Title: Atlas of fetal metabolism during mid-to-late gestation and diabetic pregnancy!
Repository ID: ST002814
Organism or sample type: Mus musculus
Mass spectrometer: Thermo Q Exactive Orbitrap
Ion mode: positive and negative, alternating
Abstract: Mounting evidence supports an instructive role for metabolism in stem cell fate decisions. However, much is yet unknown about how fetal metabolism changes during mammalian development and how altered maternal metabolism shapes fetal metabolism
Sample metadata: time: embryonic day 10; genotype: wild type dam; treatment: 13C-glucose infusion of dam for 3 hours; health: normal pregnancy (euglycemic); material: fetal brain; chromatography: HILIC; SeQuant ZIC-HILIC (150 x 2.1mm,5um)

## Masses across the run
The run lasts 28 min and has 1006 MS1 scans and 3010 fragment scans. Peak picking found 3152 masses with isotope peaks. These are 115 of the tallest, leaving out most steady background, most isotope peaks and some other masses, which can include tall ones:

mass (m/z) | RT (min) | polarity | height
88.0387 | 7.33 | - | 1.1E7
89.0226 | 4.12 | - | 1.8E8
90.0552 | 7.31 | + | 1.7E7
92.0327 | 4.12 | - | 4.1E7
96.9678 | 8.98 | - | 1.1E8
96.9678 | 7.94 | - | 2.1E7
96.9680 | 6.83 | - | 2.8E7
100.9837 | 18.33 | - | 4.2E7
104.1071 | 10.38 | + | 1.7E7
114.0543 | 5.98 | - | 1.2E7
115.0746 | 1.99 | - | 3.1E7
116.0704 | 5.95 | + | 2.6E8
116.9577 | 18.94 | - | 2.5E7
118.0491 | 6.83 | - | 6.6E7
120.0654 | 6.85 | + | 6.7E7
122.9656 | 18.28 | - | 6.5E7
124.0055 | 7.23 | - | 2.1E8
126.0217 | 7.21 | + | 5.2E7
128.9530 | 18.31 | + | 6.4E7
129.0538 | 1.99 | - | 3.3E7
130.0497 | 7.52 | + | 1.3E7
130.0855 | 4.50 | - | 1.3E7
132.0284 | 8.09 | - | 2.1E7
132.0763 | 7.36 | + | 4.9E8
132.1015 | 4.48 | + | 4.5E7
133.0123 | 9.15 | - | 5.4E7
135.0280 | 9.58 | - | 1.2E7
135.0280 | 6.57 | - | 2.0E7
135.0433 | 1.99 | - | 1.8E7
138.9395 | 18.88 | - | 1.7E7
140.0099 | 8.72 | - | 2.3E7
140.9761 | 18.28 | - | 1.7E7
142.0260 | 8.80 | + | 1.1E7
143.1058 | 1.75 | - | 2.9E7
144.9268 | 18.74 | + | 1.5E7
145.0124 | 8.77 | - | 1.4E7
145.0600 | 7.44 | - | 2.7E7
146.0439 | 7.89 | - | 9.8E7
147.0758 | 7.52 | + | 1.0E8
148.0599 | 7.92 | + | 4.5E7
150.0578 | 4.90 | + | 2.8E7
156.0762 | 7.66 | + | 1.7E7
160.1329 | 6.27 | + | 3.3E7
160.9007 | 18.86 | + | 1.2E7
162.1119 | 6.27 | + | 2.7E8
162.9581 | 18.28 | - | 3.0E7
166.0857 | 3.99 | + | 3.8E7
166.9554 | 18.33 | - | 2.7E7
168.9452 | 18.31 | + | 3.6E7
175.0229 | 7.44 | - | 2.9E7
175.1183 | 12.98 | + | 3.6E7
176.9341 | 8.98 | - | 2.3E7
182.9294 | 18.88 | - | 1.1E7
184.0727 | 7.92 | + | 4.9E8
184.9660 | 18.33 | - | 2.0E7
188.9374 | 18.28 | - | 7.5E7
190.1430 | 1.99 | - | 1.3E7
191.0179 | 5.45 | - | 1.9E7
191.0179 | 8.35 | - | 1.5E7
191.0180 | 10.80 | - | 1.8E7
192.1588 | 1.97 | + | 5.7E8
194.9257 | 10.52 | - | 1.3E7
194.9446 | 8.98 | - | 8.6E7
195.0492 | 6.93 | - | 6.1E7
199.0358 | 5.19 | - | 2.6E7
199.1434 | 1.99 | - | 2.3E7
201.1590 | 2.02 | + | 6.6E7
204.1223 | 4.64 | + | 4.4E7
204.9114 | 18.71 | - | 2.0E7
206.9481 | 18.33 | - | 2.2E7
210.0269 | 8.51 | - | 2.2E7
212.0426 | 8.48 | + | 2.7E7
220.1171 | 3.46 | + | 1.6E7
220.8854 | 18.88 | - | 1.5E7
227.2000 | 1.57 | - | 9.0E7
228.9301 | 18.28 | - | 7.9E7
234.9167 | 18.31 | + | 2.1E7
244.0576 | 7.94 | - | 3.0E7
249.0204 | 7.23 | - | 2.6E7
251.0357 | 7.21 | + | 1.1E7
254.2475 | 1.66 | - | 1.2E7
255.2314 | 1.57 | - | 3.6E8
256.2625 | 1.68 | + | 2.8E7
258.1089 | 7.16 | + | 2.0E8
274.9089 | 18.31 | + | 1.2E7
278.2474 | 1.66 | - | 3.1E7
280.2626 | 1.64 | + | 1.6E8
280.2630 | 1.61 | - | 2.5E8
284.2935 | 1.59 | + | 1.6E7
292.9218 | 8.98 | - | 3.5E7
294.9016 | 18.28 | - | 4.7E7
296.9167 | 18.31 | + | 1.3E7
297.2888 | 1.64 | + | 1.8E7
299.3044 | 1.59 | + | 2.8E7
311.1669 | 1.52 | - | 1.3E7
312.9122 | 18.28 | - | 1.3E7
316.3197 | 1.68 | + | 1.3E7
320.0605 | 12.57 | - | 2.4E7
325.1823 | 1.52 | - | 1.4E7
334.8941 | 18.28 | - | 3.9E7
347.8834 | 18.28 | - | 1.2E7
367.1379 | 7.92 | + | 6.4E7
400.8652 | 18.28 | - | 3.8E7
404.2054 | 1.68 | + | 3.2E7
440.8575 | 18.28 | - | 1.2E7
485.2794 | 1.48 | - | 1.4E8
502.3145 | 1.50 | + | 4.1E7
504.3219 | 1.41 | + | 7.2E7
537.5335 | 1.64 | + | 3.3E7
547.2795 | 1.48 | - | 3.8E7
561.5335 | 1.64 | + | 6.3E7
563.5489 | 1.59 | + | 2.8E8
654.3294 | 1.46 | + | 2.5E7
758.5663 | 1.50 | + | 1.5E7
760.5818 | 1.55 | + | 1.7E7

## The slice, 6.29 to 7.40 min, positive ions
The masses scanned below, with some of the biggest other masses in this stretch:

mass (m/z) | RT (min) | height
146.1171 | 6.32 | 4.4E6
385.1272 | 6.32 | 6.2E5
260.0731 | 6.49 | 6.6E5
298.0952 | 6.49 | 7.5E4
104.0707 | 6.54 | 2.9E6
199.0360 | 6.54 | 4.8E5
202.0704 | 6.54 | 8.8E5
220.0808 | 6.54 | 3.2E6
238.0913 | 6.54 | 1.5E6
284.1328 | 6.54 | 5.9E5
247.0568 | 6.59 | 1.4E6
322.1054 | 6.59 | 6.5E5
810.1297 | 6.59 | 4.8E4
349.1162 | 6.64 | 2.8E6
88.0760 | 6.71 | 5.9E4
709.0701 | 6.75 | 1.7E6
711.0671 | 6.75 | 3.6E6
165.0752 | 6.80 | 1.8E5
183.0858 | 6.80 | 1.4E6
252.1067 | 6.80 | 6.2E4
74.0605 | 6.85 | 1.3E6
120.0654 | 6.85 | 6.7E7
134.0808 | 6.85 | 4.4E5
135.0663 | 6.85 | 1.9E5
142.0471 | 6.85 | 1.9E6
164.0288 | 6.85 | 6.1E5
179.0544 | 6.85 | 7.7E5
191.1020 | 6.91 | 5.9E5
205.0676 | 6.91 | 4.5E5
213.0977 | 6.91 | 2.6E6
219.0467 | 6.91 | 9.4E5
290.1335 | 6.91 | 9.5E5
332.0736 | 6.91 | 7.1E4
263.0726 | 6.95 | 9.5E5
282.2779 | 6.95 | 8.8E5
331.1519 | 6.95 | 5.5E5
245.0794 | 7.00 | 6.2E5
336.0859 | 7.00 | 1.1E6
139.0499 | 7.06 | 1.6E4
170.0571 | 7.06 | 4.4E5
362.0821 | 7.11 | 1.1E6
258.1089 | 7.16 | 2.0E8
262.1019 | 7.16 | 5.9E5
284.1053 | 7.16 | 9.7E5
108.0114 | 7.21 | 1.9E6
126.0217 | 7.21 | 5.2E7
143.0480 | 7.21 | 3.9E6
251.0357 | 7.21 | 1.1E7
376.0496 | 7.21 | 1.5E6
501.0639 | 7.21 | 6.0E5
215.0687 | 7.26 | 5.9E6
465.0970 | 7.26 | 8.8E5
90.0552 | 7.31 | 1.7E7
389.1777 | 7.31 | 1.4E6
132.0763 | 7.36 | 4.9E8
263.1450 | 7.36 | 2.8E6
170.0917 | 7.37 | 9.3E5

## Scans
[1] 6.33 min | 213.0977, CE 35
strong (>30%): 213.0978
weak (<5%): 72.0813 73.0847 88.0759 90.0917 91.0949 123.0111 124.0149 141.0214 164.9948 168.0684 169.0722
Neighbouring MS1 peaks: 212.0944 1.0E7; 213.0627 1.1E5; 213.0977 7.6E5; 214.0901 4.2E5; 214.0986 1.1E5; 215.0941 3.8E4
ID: Ion formula C7H18NO4S+; adduct and structure open. The selected precursor is its M+1 isotope peak.

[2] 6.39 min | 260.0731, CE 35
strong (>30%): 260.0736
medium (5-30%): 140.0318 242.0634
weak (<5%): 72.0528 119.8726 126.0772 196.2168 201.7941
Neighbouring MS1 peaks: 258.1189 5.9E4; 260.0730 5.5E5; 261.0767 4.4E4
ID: Ion C8H15NNaO7+, likely [M+Na]+ of C8H15NO7; structure open. This scan alone may not settle the call.
Candidates for C8H15NO7 [M+Na]+, with the chance of each: 6% N-glycolyl-mannosamine, O=CC(NC(=O)CO)C(O)C(O)C(O)CO; 5% O=C(CO)NC1C(O)OC(CO)C(O)C1O; 4% O=CC(NCC(=O)O)C(O)C(O)C(O)CO; 4% N-acetyl-glucosaminic acid, CC(=O)NC(C(=O)O)C(O)C(O)C(O)CO; 81% something else
Fragment ions: 260.0736 = precursor; 242.0634 = C8H13NNaO6+; 140.0318 = C4H7NNaO3+

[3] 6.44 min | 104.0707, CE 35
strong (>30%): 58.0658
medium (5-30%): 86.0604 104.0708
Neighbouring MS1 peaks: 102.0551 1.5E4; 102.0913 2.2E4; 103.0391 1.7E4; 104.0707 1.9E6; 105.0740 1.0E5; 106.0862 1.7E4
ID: [M+H]+ of C4H9NO2, probably 3-aminoisobutanoic acid, CC(CN)C(=O)O.
Candidates for C4H9NO2 [M+H]+, with the chance of each: 70% 3-aminoisobutanoic acid, CC(CN)C(=O)O; 30% something else
Fragment ions: 104.0708 = precursor; 86.0604 = C4H8NO+; 58.0658 = C3H8N+

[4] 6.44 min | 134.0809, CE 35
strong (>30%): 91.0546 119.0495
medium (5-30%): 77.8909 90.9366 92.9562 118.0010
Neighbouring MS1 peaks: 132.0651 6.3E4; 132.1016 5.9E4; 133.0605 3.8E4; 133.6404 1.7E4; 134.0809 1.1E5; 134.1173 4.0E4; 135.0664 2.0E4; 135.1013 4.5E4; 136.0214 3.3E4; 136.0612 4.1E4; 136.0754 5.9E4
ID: Ion formula probably C5H12NO3+. Much of the strong signal is not assigned to this ion.

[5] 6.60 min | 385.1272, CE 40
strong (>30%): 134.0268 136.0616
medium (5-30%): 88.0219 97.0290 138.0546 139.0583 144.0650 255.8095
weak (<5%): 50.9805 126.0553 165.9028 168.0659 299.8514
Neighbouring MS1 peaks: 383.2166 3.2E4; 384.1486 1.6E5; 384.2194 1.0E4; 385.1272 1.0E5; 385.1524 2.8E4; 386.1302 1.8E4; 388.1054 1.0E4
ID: [M+H]+ of C14H20N6O5S, probably S-adenosylhomocysteine, Nc1ncnc2c1ncn2C1OC(CSCCC(N)C(=O)O)C(O)C1O. Class: 5'-deoxyribonucleosides.
Candidates for C14H20N6O5S [M+H]+, with the chance of each: 89% S-adenosylhomocysteine, Nc1ncnc2c1ncn2C1OC(CSCCC(N)C(=O)O)C(O)C1O; 11% something else
Fragment ions: 168.0659 = C8H10NO3+; 144.0650 = C6H10NO3+; 139.0583 = C8H11S+; 138.0546 = C7H8NO2+; 134.0268 = C4H8NO2S+ (*SCCC(N)C(=O)O); 126.0553 = C6H8NO2+; 97.0290 = C5H5O2+; 88.0219 = C3H6NS+

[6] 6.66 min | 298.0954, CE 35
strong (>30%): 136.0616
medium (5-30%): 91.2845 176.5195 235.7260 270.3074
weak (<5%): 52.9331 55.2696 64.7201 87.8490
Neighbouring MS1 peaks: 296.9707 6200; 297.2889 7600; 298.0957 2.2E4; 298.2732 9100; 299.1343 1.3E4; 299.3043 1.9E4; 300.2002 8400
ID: Ion C11H16N5O3S+, likely [M+H]+ of C11H15N5O3S; structure open.
Candidates for C11H15N5O3S [M+H]+, with the chance of each: 32% 5'-methylthioadenosine, CSCC1OC(n2cnc3c(N)ncnc32)C(O)C1O; 6% CSC1C(O)C(CO)OC1n1cnc2c(N)ncnc21; 6% CC1(n2cnc3c(N)ncnc32)OC(CO)C(O)C1S; 56% something else
Fragment ions: 136.0616 = C5H6N5+

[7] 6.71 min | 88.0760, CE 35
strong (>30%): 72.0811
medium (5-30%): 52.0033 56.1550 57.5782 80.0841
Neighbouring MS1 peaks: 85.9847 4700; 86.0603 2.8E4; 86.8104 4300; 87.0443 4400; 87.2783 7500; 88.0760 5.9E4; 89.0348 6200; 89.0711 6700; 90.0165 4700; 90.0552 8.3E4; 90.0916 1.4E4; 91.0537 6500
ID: Ion formula C4H10NO+; adduct and structure open. This scan alone may not settle the call.

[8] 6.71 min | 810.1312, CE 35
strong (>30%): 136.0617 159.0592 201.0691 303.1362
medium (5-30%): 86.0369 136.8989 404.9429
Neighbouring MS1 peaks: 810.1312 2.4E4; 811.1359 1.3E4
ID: [M+H]+ of C23H38N7O17P3S, probably Acetyl-CoA, CC(=O)SCCNC(=O)CCNC(=O)C(O)C(C)(C)COP(=O)(O)OP(=O)(O)OCC1OC(n2cnc3c(N)ncnc32)C(O)C1OP(=O)(O)O. Class: Fatty Acyls.
Candidates for C23H38N7O17P3S [M+H]+, with the chance of each: 80% Acetyl-CoA, CC(=O)SCCNC(=O)CCNC(=O)C(O)C(C)(C)COP(=O)(O)OP(=O)(O)OCC1OC(n2cnc3c(N)ncnc32)C(O)C1OP(=O)(O)O; 20% something else
Fragment ions: 159.0592 = C6H11N2OS+; 136.0617 = C5H6N5+ protonated adenine

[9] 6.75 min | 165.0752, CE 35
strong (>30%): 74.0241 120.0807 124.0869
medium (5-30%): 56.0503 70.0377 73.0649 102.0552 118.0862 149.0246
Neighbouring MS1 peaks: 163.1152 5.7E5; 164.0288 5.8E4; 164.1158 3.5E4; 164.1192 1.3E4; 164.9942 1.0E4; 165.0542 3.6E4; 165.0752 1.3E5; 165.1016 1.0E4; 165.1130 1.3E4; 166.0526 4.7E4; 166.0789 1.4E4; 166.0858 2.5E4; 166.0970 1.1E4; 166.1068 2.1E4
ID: By mass alone: 102.0552 C4H8NO2+, 56.0503 C3H6N+. No formula scored well. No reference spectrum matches.

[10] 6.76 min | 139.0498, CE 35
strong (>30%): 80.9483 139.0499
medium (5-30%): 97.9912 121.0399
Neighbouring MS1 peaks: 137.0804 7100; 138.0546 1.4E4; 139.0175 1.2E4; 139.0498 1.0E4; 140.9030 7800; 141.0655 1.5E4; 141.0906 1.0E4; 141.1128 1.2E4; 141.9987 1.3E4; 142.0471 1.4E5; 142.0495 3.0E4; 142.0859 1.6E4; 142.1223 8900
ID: Ion C6H7N2O2+, likely [M+H]+ of C6H6N2O2; structure open. The spectrum may be mixed.

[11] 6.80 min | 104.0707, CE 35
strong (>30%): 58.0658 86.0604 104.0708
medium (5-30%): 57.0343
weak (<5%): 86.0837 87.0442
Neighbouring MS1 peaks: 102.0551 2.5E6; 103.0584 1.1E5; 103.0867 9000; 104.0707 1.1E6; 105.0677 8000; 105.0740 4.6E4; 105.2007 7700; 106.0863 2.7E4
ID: [M+H]+ of C4H9NO2, probably 3-aminoisobutanoic acid, CC(CN)C(=O)O.
Candidates for C4H9NO2 [M+H]+, with the chance of each: 70% 3-aminoisobutanoic acid, CC(CN)C(=O)O; 30% something else
Fragment ions: 104.0708 = precursor; 86.0604 = C4H8NO+; 58.0658 = C3H8N+; 57.0343 = C3H5O+

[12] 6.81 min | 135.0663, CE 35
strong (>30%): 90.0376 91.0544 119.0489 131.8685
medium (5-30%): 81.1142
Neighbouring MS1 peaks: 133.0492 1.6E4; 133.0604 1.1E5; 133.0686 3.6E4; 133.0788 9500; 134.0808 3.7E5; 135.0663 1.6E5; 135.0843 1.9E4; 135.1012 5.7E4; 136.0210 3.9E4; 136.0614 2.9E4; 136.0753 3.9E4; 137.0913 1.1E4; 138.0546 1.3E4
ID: Ion formula probably C6H7N4+. Much of the strong signal is not assigned to this ion.

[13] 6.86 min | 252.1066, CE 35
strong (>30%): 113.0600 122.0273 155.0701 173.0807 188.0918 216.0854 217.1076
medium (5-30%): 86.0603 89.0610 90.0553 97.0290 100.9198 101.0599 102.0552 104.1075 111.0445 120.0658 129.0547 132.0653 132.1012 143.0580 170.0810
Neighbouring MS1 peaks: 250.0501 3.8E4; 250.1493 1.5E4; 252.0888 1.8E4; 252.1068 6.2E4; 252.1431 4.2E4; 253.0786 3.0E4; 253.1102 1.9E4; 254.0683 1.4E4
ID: Neutral losses: 2 H2O to 216.0854, CH2O2 + H2O to 188.0918, C5H8O4 to 120.0658, C6H10O5 to 90.0553. By mass alone: 132.0653 C5H10NO3+, 120.0658 C4H10NO3+, 104.1075 C5H14NO+, 102.0552 C4H8NO2+, 97.0290 C5H5O2+, 90.0553 C3H8NO2+, 86.0603 C4H8NO+. Often a marker: 104.1075 (choline); isomers are possible. No formula scored well. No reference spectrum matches.

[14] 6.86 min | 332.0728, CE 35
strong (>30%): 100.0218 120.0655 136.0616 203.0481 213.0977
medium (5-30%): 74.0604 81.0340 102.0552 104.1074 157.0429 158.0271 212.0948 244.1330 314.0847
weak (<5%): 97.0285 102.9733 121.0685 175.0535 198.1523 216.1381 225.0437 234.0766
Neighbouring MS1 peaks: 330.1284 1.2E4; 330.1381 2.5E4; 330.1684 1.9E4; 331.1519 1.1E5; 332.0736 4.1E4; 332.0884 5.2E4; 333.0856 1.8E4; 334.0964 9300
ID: Ion formula C10H15N5O6P+; adduct and structure open. This scan alone may not settle the call. The spectrum may be mixed.
Fragment ions: 225.0437 = C9H10N2O3P+; 213.0977 = C8H13N4O3+; 120.0655 = C4H10NO3+; 102.0552 = C4H8NO2+; 97.0285 = C5H5O2+; 81.0340 = C5H5O+; 74.0604 = C3H8NO+

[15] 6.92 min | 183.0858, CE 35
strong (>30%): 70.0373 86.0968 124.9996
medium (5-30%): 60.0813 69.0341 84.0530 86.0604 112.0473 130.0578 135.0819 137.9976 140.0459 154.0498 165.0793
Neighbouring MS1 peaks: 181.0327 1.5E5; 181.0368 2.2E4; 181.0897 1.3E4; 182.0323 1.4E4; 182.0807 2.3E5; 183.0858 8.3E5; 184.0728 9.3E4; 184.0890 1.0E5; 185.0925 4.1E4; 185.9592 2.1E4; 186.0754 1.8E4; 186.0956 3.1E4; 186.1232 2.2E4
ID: By mass alone: 86.0604 C4H8NO+, 69.0341 C4H5O+, 60.0813 C3H10N+. No formula scored well. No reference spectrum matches.

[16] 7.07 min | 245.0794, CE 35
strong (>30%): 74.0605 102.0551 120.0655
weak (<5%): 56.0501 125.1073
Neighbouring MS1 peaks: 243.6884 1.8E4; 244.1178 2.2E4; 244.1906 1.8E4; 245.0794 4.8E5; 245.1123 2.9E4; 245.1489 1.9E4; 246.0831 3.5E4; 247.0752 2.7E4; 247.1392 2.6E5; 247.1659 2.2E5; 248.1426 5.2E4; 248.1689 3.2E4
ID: By mass alone: 120.0655 C4H10NO3+, 102.0551 C4H8NO2+, 74.0605 C3H8NO+. Tentative formulas, best first: C6H17N2O6S+ 0.13. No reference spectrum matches.

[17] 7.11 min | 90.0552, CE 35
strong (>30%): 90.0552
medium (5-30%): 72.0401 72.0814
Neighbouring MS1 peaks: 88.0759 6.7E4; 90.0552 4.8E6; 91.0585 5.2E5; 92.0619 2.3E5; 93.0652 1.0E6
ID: Ion formula C3H8NO2+; adduct and structure open. This scan alone may not settle the call.

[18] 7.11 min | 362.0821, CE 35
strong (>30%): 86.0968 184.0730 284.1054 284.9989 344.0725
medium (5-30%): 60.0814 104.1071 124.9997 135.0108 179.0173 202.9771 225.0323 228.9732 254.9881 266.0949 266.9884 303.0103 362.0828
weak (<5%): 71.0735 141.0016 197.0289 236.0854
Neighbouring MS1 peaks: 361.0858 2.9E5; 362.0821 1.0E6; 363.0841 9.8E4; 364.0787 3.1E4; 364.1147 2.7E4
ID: Neutral losses: H2O to 344.0725. By mass alone: 104.1071 C5H14NO+, 86.0968 C5H12N+, 60.0814 C3H10N+. Often a marker: 104.1071 (choline); isomers are possible. No formula scored well. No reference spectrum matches.

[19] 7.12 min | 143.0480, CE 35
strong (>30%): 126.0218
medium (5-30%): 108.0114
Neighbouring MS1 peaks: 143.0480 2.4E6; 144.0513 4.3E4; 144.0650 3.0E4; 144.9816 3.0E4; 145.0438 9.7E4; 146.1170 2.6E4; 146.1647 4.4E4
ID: [M+NH4]+ of C2H7NO3S, probably Taurine, NCCS(=O)(=O)O.
Candidates for C2H7NO3S [M+NH4]+, with the chance of each: 78% Taurine, NCCS(=O)(=O)O; 22% something else
Fragment ions: 126.0218 = C2H8NO3S+; 108.0114 = C2H6NO2S+

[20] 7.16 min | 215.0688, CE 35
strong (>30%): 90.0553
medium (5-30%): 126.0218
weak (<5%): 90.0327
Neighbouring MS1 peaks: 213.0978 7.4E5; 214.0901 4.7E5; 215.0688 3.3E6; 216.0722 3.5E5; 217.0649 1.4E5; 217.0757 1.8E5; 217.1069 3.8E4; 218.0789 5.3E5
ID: By mass alone: 90.0553 C3H8NO2+. Tentative formulas, best first: C5H15N2O5S+ 0.16. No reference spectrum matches.

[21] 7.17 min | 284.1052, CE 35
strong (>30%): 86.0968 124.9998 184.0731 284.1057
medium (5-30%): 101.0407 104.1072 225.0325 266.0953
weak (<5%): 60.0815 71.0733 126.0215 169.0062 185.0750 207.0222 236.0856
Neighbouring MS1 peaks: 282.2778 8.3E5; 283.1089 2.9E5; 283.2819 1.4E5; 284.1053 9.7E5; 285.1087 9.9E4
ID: Neutral losses: H2O to 266.0953, C3H9N to 225.0325. By mass alone: 104.1072 C5H14NO+, 86.0968 C5H12N+, 60.0815 C3H10N+. Often a marker: 104.1072 (choline); isomers are possible. No formula scored well. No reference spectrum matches.

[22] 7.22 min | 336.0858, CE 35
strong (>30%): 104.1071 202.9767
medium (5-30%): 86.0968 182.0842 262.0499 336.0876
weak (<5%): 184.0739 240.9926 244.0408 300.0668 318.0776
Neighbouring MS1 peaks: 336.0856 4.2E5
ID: By mass alone: 104.1071 C5H14NO+, 86.0968 C5H12N+. Often a marker: 104.1071 (choline); isomers are possible. Tentative formulas, best first: C14H19NNaO5S+ 0.13; C11H18N3O7S+ 0.10. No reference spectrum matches.

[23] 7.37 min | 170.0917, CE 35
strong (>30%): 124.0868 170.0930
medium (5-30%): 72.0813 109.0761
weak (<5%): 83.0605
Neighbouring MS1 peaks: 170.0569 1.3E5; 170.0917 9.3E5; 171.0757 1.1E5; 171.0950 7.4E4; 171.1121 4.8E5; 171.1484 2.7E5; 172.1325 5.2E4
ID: [M+H]+ of C7H11N3O2, probably 1-Methyl-L-histidine, Cn1cnc(CC(N)C(=O)O)c1. Class: Carboxylic acids and derivatives.
Candidates for C7H11N3O2 [M+H]+, with the chance of each: 79% 1-Methyl-L-histidine, Cn1cnc(CC(N)C(=O)O)c1; 4% 3-methylhistidine, Cn1cncc1CC(N)C(=O)O; 17% something else
Fragment ions: 170.0930 = precursor; 124.0868 = C6H10N3+; 109.0761 = C6H9N2+; 72.0813 = C4H10N+

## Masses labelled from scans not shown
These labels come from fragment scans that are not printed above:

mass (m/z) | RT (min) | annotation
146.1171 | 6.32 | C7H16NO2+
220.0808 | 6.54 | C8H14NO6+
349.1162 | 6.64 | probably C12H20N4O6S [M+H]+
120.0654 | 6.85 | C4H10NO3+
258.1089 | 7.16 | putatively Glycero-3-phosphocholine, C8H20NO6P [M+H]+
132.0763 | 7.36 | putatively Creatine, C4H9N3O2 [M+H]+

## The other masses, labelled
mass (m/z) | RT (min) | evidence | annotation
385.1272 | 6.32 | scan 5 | likely S-adenosylhomocysteine, C14H20N6O5S [M+H]+
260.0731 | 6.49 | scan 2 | probably C8H15NO7 [M+Na]+
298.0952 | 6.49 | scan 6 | probably C11H15N5O3S [M+H]+
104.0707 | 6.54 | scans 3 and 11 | likely 3-aminoisobutanoic acid, C4H9NO2 [M+H]+
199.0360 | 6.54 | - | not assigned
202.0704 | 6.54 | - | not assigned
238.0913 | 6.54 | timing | probably [M+H]+ of the molecule that gives 260.0731 (C8H15NO7)
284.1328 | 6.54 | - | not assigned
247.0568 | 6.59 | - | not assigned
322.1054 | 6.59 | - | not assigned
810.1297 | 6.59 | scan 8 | likely Acetyl-CoA, C23H38N7O17P3S [M+H]+
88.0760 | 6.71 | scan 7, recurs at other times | probably C4H10NO+ (perhaps background, or a peak's tail)
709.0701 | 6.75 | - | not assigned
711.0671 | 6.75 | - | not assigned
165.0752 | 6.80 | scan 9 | not assigned
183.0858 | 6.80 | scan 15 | not assigned
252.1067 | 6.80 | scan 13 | not assigned
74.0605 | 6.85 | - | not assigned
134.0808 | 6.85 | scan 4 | tentatively C5H12NO3+ (the spectrum may be mixed)
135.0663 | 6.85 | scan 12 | tentatively C6H7N4+ (the spectrum may be mixed)
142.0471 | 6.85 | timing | probably [M+Na]+ of the molecule that gives 120.0654 (C4H9NO3)
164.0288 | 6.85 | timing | probably [M+2Na-H]+ of the molecule that gives 120.0654 (C4H9NO3)
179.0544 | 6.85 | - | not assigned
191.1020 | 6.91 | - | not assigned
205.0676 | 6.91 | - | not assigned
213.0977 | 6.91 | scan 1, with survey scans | probably an isotope peak of 212.0943
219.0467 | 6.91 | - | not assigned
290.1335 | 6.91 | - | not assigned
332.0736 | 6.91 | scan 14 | probably C10H15N5O6P+ (the spectrum may be mixed)
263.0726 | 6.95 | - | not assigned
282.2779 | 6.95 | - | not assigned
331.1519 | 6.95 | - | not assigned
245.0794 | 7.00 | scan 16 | not assigned
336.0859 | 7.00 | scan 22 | not assigned
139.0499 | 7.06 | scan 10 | probably C6H6N2O2 [M+H]+ (the spectrum may be mixed)
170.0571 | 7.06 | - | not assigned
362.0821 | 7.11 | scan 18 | not assigned
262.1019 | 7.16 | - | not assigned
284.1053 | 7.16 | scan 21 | not assigned
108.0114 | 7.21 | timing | probably [M+H-H2O]+ of the molecule that gives 143.0480 (likely Taurine)
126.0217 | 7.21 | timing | probably [M+H]+ of the molecule that gives 143.0480 (likely Taurine)
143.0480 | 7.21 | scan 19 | likely Taurine, C2H7NO3S [M+NH4]+
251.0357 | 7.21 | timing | probably [2M+H]+ of the molecule that gives 143.0480 (likely Taurine)
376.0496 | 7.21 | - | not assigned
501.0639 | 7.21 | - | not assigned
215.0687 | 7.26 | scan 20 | not assigned
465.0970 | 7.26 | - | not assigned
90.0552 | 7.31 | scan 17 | probably C3H8NO2+
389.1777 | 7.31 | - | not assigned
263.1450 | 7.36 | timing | probably [2M+H]+ of the molecule that gives 132.0763 (putatively Creatine)
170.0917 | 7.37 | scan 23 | likely 1-Methyl-L-histidine, C7H11N3O2 [M+H]+

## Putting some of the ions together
- At 6.49 min, 2 masses probably come from one molecule, C8H15NO7: 260.0731 [M+Na]+ and 238.0913 [M+H]+.
- At 6.85 min, 3 masses probably come from one molecule, C4H9NO3: 120.0654 [M+H]+, 142.0471 [M+Na]+ and 164.0288 [M+2Na-H]+.
- At 7.21 min, 4 masses probably come from one molecule, likely Taurine (C2H7NO3S): 143.0480 [M+NH4]+, 126.0217 [M+H]+, 108.0114 [M+H-H2O]+ and 251.0357 [2M+H]+.
- At 7.36 min, 2 masses probably come from one molecule, putatively Creatine (C4H9N3O2): 132.0763 [M+H]+ and 263.1450 [2M+H]+.